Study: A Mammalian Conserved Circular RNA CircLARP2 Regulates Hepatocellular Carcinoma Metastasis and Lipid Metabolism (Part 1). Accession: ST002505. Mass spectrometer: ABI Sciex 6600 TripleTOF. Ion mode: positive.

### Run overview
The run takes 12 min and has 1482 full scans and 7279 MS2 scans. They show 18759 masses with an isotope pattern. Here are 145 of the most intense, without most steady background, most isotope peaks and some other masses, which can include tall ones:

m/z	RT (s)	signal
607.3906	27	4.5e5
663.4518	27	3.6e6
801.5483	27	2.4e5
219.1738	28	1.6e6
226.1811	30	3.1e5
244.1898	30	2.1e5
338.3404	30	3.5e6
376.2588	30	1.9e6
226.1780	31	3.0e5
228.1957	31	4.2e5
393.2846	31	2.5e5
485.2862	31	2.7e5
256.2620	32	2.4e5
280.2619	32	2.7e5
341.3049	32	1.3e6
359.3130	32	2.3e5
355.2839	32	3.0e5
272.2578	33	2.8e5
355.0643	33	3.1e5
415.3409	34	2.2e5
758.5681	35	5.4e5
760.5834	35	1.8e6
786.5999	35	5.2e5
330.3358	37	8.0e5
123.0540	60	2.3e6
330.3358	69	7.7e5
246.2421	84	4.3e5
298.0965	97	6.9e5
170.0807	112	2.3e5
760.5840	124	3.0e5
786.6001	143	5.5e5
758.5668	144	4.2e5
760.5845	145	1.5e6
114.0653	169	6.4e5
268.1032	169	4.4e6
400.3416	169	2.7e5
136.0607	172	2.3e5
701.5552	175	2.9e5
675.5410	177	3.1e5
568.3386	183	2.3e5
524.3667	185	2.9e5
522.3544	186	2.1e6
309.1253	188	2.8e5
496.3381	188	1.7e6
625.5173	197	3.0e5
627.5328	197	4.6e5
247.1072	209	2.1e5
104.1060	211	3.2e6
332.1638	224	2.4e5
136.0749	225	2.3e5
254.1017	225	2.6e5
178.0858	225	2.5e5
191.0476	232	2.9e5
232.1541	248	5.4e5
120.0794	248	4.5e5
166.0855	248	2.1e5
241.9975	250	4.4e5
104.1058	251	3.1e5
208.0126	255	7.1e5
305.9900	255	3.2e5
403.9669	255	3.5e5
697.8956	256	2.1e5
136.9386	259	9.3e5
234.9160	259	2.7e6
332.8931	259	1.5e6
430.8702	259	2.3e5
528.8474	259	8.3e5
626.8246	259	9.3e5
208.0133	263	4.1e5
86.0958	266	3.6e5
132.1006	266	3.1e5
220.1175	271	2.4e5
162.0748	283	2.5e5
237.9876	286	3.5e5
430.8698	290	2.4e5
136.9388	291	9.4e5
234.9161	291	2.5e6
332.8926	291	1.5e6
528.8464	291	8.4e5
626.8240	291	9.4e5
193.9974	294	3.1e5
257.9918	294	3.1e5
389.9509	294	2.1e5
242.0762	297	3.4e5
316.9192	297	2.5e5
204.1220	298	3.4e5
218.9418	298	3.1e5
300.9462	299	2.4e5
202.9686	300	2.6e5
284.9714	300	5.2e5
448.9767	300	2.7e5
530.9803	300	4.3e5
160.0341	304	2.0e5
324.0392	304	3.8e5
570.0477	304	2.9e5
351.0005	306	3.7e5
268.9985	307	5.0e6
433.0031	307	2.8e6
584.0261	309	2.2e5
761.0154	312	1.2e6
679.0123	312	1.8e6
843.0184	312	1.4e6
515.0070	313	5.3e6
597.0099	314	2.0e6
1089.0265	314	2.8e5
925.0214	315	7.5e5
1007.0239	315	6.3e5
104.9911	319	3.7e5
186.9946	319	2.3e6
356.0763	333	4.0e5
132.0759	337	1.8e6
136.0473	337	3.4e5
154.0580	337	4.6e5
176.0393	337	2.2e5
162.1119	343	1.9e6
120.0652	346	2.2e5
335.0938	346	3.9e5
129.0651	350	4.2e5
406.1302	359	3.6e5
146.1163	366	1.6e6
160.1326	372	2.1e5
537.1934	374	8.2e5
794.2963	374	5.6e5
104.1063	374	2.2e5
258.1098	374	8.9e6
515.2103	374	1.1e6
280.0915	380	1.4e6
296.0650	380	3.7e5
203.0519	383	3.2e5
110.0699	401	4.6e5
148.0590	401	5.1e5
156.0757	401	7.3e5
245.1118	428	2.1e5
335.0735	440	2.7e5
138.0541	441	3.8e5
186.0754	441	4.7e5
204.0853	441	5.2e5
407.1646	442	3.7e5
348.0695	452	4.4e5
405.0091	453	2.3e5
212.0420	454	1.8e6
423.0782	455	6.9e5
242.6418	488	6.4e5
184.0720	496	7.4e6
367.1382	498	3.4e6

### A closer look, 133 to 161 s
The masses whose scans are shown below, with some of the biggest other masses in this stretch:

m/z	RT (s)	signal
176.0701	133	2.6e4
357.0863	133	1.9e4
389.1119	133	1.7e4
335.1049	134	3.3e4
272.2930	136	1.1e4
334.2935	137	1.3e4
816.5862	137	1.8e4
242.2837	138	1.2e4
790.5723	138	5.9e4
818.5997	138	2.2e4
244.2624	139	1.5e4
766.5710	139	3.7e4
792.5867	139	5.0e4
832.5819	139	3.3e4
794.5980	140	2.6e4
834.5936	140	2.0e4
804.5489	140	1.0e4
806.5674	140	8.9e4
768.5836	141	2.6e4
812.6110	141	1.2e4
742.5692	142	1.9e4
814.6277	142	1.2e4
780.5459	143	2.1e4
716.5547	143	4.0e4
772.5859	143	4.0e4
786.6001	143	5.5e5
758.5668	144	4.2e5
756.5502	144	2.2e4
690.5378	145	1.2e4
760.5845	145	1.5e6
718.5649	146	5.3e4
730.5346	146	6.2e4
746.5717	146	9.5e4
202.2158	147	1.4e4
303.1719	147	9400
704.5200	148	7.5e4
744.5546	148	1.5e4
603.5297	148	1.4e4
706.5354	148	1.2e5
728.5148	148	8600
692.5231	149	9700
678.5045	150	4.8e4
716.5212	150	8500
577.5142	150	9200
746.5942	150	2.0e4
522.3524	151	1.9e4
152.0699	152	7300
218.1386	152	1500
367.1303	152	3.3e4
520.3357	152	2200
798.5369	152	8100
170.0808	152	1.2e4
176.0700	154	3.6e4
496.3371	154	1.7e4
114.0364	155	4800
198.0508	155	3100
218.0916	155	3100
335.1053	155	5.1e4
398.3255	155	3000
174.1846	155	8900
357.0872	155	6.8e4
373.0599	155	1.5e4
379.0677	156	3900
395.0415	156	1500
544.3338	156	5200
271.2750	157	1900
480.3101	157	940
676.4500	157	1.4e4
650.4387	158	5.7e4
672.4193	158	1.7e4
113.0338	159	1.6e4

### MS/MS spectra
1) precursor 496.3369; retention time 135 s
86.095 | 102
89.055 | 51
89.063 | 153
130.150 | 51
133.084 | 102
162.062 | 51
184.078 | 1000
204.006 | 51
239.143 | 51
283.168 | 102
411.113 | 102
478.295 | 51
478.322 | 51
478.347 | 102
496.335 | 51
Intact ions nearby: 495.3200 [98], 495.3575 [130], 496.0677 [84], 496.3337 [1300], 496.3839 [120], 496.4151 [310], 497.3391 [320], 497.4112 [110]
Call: Ion formula C24H51NO7P+; adduct and structure open. A better scan would help confirm this. Some main peaks are unassigned, so the spectrum may be mixed.

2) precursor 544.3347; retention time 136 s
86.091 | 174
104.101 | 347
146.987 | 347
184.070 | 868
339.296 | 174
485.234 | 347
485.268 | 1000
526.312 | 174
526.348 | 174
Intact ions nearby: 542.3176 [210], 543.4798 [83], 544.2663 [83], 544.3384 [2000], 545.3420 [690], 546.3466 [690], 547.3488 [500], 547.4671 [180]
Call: Best ion formula, uncertain: C26H52NNaO7P+. A better scan would help confirm this.

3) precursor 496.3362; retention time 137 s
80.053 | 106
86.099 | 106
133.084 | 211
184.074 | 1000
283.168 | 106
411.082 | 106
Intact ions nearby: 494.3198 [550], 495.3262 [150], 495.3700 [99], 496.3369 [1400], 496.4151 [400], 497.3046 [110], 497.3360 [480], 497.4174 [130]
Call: Ion formula C24H51NO7P+; adduct and structure open. Likely class: Glycerophospholipids. A better scan would help confirm this.
Peak assignments:
283.168: C12H28O5P+

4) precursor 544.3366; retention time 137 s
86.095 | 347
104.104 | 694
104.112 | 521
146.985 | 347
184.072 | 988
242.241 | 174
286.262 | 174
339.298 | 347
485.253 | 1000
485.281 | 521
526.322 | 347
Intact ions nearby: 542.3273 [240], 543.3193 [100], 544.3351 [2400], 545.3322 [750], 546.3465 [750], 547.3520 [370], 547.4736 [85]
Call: Ion formula C26H52NNaO7P+; adduct and structure open. This ion alone may not settle the call.

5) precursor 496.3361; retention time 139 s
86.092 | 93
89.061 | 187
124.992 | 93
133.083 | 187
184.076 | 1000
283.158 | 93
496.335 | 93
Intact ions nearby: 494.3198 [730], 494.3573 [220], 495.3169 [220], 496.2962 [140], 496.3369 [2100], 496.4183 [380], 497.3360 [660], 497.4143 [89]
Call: Ion formula C24H51NO7P+; adduct and structure open. Likely class: Glycerophospholipids. A better scan would help confirm this.
Peak assignments:
496.335: C24H51NO7P+ (precursor)
184.076: C12H10NO+

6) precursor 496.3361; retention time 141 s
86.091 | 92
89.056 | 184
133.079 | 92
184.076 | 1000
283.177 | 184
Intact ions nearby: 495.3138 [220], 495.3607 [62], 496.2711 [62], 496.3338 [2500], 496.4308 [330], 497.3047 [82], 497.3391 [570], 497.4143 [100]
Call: Best ion formula, uncertain: C24H51NO7P+.
Peak assignments:
184.076: C12H10NO+

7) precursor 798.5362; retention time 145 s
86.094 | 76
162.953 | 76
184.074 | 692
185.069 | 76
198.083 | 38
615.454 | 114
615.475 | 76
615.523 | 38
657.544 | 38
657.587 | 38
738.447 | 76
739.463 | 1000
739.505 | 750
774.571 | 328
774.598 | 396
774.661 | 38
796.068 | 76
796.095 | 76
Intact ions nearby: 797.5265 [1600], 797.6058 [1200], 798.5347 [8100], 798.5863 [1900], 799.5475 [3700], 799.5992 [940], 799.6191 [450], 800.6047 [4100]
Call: Tentatively the lipid PE O-40:7 (C45H78NO7P, [M+Na]+). This ion alone may not settle the call.
Peak assignments:
739.463: C42H69NaO7P+

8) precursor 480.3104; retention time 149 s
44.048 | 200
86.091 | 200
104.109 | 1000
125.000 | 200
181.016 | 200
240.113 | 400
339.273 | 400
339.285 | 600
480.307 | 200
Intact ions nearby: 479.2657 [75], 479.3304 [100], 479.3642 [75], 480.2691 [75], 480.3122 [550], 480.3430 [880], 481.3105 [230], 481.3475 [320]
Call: Ion formula C23H47NO7P+; adduct and structure open. A better scan would help confirm this. The spectrum may be mixed.

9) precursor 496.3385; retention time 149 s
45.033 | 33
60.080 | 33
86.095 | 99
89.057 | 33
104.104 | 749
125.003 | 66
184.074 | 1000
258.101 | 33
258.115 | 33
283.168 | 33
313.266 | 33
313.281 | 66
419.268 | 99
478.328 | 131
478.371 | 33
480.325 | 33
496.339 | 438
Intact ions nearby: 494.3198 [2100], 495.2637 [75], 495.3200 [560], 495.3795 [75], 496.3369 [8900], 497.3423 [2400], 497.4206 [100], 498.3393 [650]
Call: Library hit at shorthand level: LPC 16:0 | C24H51NO7P | [M]+. The spectrum gives chain length, not branching or attachment site. Compound class: lysophosphatidylcholine.
Peak assignments:
496.339: C24H51NO7P+ (precursor)
478.328: C24H49NO6P+
60.080: C3H10N+

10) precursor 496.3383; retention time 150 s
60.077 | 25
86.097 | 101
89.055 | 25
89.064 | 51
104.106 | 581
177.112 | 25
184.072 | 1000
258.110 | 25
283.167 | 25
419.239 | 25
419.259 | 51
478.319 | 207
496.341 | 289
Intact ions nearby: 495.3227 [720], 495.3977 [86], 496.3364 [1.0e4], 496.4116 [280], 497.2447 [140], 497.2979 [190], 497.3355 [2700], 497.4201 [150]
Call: Level 3: LPC 16:0 | C24H50NO7P | [M+H]+.
Peak assignments:
496.341: C24H51NO7P+ (precursor)
419.259: C21H40O6P+
184.072: C5H15NO4P+
104.106: C5H14NO+
86.097: C5H12N+

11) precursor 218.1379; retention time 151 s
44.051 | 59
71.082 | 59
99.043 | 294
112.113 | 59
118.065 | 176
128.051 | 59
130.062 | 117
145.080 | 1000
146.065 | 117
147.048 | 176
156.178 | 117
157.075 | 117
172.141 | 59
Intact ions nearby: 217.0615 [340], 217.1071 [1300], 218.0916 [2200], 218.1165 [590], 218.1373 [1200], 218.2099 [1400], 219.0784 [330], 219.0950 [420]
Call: Low-mass fragments fit 112.113 C7H14N+. The spectrum may be mixed.

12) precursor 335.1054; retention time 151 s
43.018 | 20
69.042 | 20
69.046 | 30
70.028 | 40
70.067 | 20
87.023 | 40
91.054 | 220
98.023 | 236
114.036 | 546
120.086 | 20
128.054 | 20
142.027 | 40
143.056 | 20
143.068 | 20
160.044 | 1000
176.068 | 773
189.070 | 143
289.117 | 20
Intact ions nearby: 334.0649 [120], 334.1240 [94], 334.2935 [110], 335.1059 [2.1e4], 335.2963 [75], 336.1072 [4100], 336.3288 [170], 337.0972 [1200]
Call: Putatively Penicillin G (C16H18N2O4S, [M+H]+): CC1(C)SC2C(N=C(O)Cc3ccccc3)C(=O)N2C1C(=O)O A positional isomer or stereoisomer could give the same spectrum.
Peak assignments:
160.044: C6H10NO2S+
128.054: C6H10NS+
114.036: C5H8NS+
98.023: C4H4NO2+
91.054: C7H7+ benzyl/tropylium

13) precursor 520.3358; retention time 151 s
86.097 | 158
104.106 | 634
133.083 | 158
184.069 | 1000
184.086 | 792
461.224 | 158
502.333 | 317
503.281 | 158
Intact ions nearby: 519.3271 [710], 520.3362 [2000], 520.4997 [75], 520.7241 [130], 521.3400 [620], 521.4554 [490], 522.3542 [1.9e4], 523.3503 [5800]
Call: Low-mass fragments fit 104.106 C5H14NO+, 86.097 C5H12N+.

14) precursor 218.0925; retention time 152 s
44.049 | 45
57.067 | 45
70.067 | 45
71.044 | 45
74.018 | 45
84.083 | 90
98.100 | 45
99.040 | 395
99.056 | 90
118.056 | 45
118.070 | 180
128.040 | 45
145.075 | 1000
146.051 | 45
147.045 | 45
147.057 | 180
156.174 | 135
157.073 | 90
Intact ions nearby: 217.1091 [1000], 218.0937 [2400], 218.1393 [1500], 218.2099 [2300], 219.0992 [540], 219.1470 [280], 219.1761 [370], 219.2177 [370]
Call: Likely formula C11H11N3O2 ([M+H]+, ion C11H12N3O2+). A better scan would help confirm this. The spectrum may be mixed.
Peak assignments:
147.045: C9H7O2+
145.075: C9H9N2+
99.056: C4H7N2O+
44.049: C2H6N+

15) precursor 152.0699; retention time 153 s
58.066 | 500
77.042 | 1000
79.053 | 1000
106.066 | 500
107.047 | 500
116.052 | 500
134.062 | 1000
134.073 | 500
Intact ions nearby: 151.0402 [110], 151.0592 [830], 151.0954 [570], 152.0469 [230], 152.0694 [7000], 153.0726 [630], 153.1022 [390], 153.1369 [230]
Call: Best ion formula, uncertain: C8H10NO2+. A better scan would help confirm this.

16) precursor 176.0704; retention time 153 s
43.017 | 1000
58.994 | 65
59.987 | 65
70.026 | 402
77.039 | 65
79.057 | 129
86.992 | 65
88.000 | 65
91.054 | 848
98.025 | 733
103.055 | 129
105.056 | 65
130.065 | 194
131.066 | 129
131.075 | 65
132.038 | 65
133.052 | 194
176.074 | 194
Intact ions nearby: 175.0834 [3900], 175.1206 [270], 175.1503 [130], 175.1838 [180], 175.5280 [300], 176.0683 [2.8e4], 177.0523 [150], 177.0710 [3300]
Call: Ion formula C10H10NO2+; adduct and structure open. Possibly formed in the source.
Peak assignments:
130.065: C9H8N+
103.055: C8H7+
98.025: C4H4NO2+
91.054: C7H7+
77.039: C6H5+
43.017: C2H3O+

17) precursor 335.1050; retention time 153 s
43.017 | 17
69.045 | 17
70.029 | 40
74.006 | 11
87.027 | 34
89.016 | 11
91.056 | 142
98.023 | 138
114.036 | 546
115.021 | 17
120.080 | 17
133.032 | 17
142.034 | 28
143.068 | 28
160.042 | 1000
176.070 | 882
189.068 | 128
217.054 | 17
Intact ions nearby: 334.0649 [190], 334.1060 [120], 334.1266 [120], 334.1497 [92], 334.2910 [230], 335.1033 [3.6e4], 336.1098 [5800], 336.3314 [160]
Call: [M+H]+ of Penicillin G (C16H18N2O4S); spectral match. CC1(C)SC2C(N=C(O)Cc3ccccc3)C(=O)N2C1C(=O)O No standard was run, so an isomer is possible. (Organic acids and derivatives > Carboxylic acids and derivatives).
Peak assignments:
176.070: C10H10NO2+
160.042: C6H10NO2S+
120.080: C8H10N+
114.036: C5H8NS+
98.023: C4H4NO2+
91.056: C4H11S+
87.027: C4H7S+
69.045: C3H5N2+

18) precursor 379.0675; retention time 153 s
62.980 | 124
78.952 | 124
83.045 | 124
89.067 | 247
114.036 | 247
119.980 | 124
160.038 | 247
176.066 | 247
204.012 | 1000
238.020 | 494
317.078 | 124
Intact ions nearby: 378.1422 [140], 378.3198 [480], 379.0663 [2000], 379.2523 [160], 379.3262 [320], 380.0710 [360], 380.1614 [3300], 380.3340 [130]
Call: Elutes with scan 12, and the two masses fit one molecule, C16H18N2O4S, as [M+H]+ there and [M+2Na-H]+ here. From this scan alone: Candidate ion formulas, none certain: C13H16N4NaO6S+ 0.15.

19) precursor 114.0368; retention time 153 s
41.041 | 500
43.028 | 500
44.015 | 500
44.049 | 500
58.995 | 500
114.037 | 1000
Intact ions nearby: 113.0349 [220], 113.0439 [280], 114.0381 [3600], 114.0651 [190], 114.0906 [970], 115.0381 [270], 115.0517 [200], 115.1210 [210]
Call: Comes out with scan 12, which has this ion among its fragments, so it may be a piece broken off in the ion source. From this scan alone: Best ion formula, uncertain: C5H8NS+. A better scan would help confirm this.

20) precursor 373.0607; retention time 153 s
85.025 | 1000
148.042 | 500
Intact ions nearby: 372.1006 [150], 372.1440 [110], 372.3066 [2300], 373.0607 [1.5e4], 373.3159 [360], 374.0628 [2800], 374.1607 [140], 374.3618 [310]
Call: Elutes with scan 12, and together they fit one molecule, C16H18N2O4S, as [M+H]+ there and [M+K]+ here. So this ion is probably C16H18KN2O4S+.

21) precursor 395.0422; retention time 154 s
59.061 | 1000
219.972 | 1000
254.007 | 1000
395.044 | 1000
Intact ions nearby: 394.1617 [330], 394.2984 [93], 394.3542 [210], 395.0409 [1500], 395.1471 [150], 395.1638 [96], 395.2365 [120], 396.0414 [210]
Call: Ion formula C16H17KN2NaO4S+; adduct and structure open. This ion alone may not settle the call.
Peak assignments:
395.044: C16H17KN2NaO4S+ (precursor)
59.061: C2H7N2+

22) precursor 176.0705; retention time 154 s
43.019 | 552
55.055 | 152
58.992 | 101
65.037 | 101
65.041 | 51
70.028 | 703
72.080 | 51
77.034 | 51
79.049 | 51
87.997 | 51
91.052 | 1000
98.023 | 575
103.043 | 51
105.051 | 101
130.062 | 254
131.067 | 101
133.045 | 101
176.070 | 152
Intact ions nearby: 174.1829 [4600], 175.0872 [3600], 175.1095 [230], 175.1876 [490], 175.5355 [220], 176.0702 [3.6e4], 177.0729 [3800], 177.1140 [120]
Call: Elutes with scan 17, which has this ion among its fragments, so it may be a piece formed before the scan. From this scan alone: Ion formula C10H10NO2+; adduct and structure open. Possibly formed in the source.
Peak assignments:
176.070: C10H10NO2+ (precursor)
98.023: C4H4NO2+
70.028: C3H4NO+
55.055: C4H7+
43.019: C2H3O+

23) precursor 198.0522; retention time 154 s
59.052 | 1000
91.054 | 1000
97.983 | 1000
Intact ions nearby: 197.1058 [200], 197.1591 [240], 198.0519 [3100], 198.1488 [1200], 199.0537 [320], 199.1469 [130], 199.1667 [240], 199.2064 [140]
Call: Ion formula C10H9NNaO2+; adduct and structure open. This ion alone may not settle the call. Some main peaks are unassigned, so the spectrum may be mixed.

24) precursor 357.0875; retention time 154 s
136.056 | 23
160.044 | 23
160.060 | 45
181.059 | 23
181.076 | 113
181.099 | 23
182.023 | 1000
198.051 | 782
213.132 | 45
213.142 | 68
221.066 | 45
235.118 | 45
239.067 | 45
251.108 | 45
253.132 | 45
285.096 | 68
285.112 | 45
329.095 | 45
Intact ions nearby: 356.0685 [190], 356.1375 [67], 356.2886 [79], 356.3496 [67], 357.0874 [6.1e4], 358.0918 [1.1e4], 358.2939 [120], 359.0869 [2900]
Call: Elutes with scan 12, and together they fit one molecule, C16H18N2O4S, as [M+H]+ there and [M+Na]+ here. Likely Penicillin G, CC1(C)SC2C(NC(=O)Cc3ccccc3)C(=O)N2C1C(=O)O or a close isomer (C16H18N2O4S, [M+Na]+).
Peak assignments:
329.095: C15H18N2NaO3S+
239.067: C13H12NaO3+
198.051: C10H9NNaO2+
160.060: C6H10NO4+

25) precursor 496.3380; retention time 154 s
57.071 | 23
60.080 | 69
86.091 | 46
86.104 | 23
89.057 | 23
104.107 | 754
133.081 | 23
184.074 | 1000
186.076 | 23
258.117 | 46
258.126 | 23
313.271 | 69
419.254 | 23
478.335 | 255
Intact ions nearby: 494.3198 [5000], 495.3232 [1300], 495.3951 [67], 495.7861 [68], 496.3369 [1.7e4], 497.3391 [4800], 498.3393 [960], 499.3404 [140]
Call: Lipid: LPC 16:0 (C24H50NO7P, [M+H]+). The spectrum gives chain length, not branching or attachment site.
Peak assignments:
313.271: C19H37O3+
104.107: C5H14NO+
60.080: C3H10N+

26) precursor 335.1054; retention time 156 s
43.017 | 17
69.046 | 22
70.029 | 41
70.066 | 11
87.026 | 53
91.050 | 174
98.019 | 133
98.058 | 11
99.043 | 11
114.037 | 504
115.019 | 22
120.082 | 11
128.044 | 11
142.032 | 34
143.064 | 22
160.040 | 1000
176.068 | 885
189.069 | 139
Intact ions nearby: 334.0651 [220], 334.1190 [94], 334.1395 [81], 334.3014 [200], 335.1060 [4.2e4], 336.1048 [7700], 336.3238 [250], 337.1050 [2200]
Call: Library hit: Penicillin G; C16H18N2O4S; [M+H]+; CC1(C)SC2C(N=C(O)Cc3ccccc3)C(=O)N2C1C(=O)O.
Peak assignments:
160.040: C9H6NO2+
143.064: C6H11N2S+
142.032: C6H8NOS+
120.082: C8H10N+
114.037: C5H8NS+
91.050: C2H7N2O2+
87.026: C4H7S+
70.066: C4H8N+

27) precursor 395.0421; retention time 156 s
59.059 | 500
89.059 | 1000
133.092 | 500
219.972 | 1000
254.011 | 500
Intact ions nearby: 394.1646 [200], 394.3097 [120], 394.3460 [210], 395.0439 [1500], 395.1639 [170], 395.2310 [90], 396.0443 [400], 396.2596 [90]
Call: Ion formula C16H17KN2NaO4S+; adduct and structure open. This ion alone may not settle the call.
Peak assignments:
59.059: C2H7N2+

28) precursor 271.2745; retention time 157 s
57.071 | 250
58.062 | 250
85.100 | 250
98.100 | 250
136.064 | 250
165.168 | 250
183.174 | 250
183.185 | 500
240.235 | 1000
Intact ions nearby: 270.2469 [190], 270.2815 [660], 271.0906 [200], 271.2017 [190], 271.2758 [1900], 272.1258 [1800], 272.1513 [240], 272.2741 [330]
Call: Low-mass fragments fit 85.100 C6H13+, 57.071 C4H9+.

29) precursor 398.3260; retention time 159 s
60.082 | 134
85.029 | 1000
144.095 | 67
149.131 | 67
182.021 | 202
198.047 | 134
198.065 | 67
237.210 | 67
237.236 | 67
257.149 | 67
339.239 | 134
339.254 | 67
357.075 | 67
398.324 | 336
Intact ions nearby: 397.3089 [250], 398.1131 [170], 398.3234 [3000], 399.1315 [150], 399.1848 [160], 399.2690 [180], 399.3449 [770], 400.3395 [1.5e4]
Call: Level 3: CAR 16:1 | C23H43NO4 | [M+H]+.
Peak assignments:
398.324: C23H44NO4+ (precursor)
339.254: C20H35O4+
149.131: C11H17+
85.029: C4H5O2+
60.082: C3H10N+

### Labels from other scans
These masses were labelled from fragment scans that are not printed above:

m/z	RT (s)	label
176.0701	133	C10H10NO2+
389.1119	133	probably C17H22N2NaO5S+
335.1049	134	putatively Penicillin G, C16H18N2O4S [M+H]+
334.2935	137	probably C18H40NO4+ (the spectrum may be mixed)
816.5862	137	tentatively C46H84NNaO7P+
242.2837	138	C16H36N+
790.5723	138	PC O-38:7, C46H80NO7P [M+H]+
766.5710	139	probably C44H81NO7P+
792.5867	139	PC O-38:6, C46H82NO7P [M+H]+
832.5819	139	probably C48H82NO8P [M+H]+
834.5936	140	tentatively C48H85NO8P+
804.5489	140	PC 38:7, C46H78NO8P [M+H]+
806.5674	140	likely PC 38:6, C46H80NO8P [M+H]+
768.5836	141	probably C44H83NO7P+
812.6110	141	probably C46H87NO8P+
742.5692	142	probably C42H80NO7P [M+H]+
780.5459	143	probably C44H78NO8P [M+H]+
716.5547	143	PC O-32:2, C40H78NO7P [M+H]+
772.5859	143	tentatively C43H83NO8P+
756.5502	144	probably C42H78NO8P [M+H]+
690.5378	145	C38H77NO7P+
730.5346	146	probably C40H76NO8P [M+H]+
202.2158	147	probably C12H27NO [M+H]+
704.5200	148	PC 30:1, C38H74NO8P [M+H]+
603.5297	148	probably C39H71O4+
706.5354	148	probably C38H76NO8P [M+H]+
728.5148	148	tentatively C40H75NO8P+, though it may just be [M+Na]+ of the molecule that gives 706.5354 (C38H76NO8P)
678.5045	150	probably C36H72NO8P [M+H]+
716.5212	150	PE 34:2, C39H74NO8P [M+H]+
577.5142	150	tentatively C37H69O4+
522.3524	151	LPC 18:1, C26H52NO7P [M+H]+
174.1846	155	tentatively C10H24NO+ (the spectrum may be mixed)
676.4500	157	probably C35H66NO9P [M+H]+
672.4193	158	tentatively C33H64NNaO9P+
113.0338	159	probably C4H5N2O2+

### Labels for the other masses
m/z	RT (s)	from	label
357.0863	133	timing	probably [M+Na]+ of the molecule that gives 335.1049 (putatively Penicillin G)
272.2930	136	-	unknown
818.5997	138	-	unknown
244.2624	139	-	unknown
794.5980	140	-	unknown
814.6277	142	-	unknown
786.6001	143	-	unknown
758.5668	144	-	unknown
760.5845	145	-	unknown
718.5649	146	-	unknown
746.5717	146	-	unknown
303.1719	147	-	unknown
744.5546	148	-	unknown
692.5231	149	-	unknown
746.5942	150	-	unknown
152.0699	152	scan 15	tentatively C8H10NO2+
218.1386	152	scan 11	unknown
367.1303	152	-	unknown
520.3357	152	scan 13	unknown
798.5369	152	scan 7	tentatively PE O-40:7, C45H78NO7P [M+Na]+
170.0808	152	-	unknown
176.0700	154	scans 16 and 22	C10H10NO2+
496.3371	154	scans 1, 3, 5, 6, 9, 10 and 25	putatively LPC 16:0, C24H51NO7P [M]+
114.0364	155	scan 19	tentatively C5H8NS+
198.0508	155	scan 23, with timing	C10H9NNaO2+, probably an in-source fragment of the molecule that gives 357.0872 (likely Penicillin G or an isomer)
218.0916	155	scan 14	probably C11H11N3O2 [M+H]+ (the spectrum may be mixed)
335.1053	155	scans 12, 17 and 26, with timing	probably [M+H]+ of the molecule that gives 357.0872 (likely Penicillin G or an isomer)
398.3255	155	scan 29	CAR 16:1, C23H43NO4 [M+H]+
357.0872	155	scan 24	likely Penicillin G or an isomer, C16H18N2O4S [M+Na]+
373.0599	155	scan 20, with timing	probably [M+K]+ of the molecule that gives 357.0872 (likely Penicillin G or an isomer)
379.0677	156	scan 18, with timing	probably [M+2Na-H]+ of the molecule that gives 357.0872 (likely Penicillin G or an isomer)
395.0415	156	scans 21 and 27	probably C16H17KN2NaO4S+
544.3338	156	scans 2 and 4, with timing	probably [M+Na]+ of the molecule that gives 522.3524 (LPC 18:1)
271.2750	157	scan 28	unknown
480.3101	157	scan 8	probably C23H47NO7P+ (the spectrum may be mixed)
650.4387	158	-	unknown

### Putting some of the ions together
- At 134 s, 2 masses probably come from one molecule, putatively Penicillin G (C16H18N2O4S): 335.1049 [M+H]+ and 357.0863 [M+Na]+.
- At 151 s, 2 masses probably come from one molecule, LPC 18:1 (C26H52NO7P): 522.3524 [M+H]+ and 544.3338 [M+Na]+.
- At 155 s, 5 masses probably come from one molecule, likely Penicillin G or an isomer (C16H18N2O4S): 357.0872 [M+Na]+, 335.1053 [M+H]+, 373.0599 [M+K]+, 379.0677 [M+2Na-H]+ and 198.0508 fragment.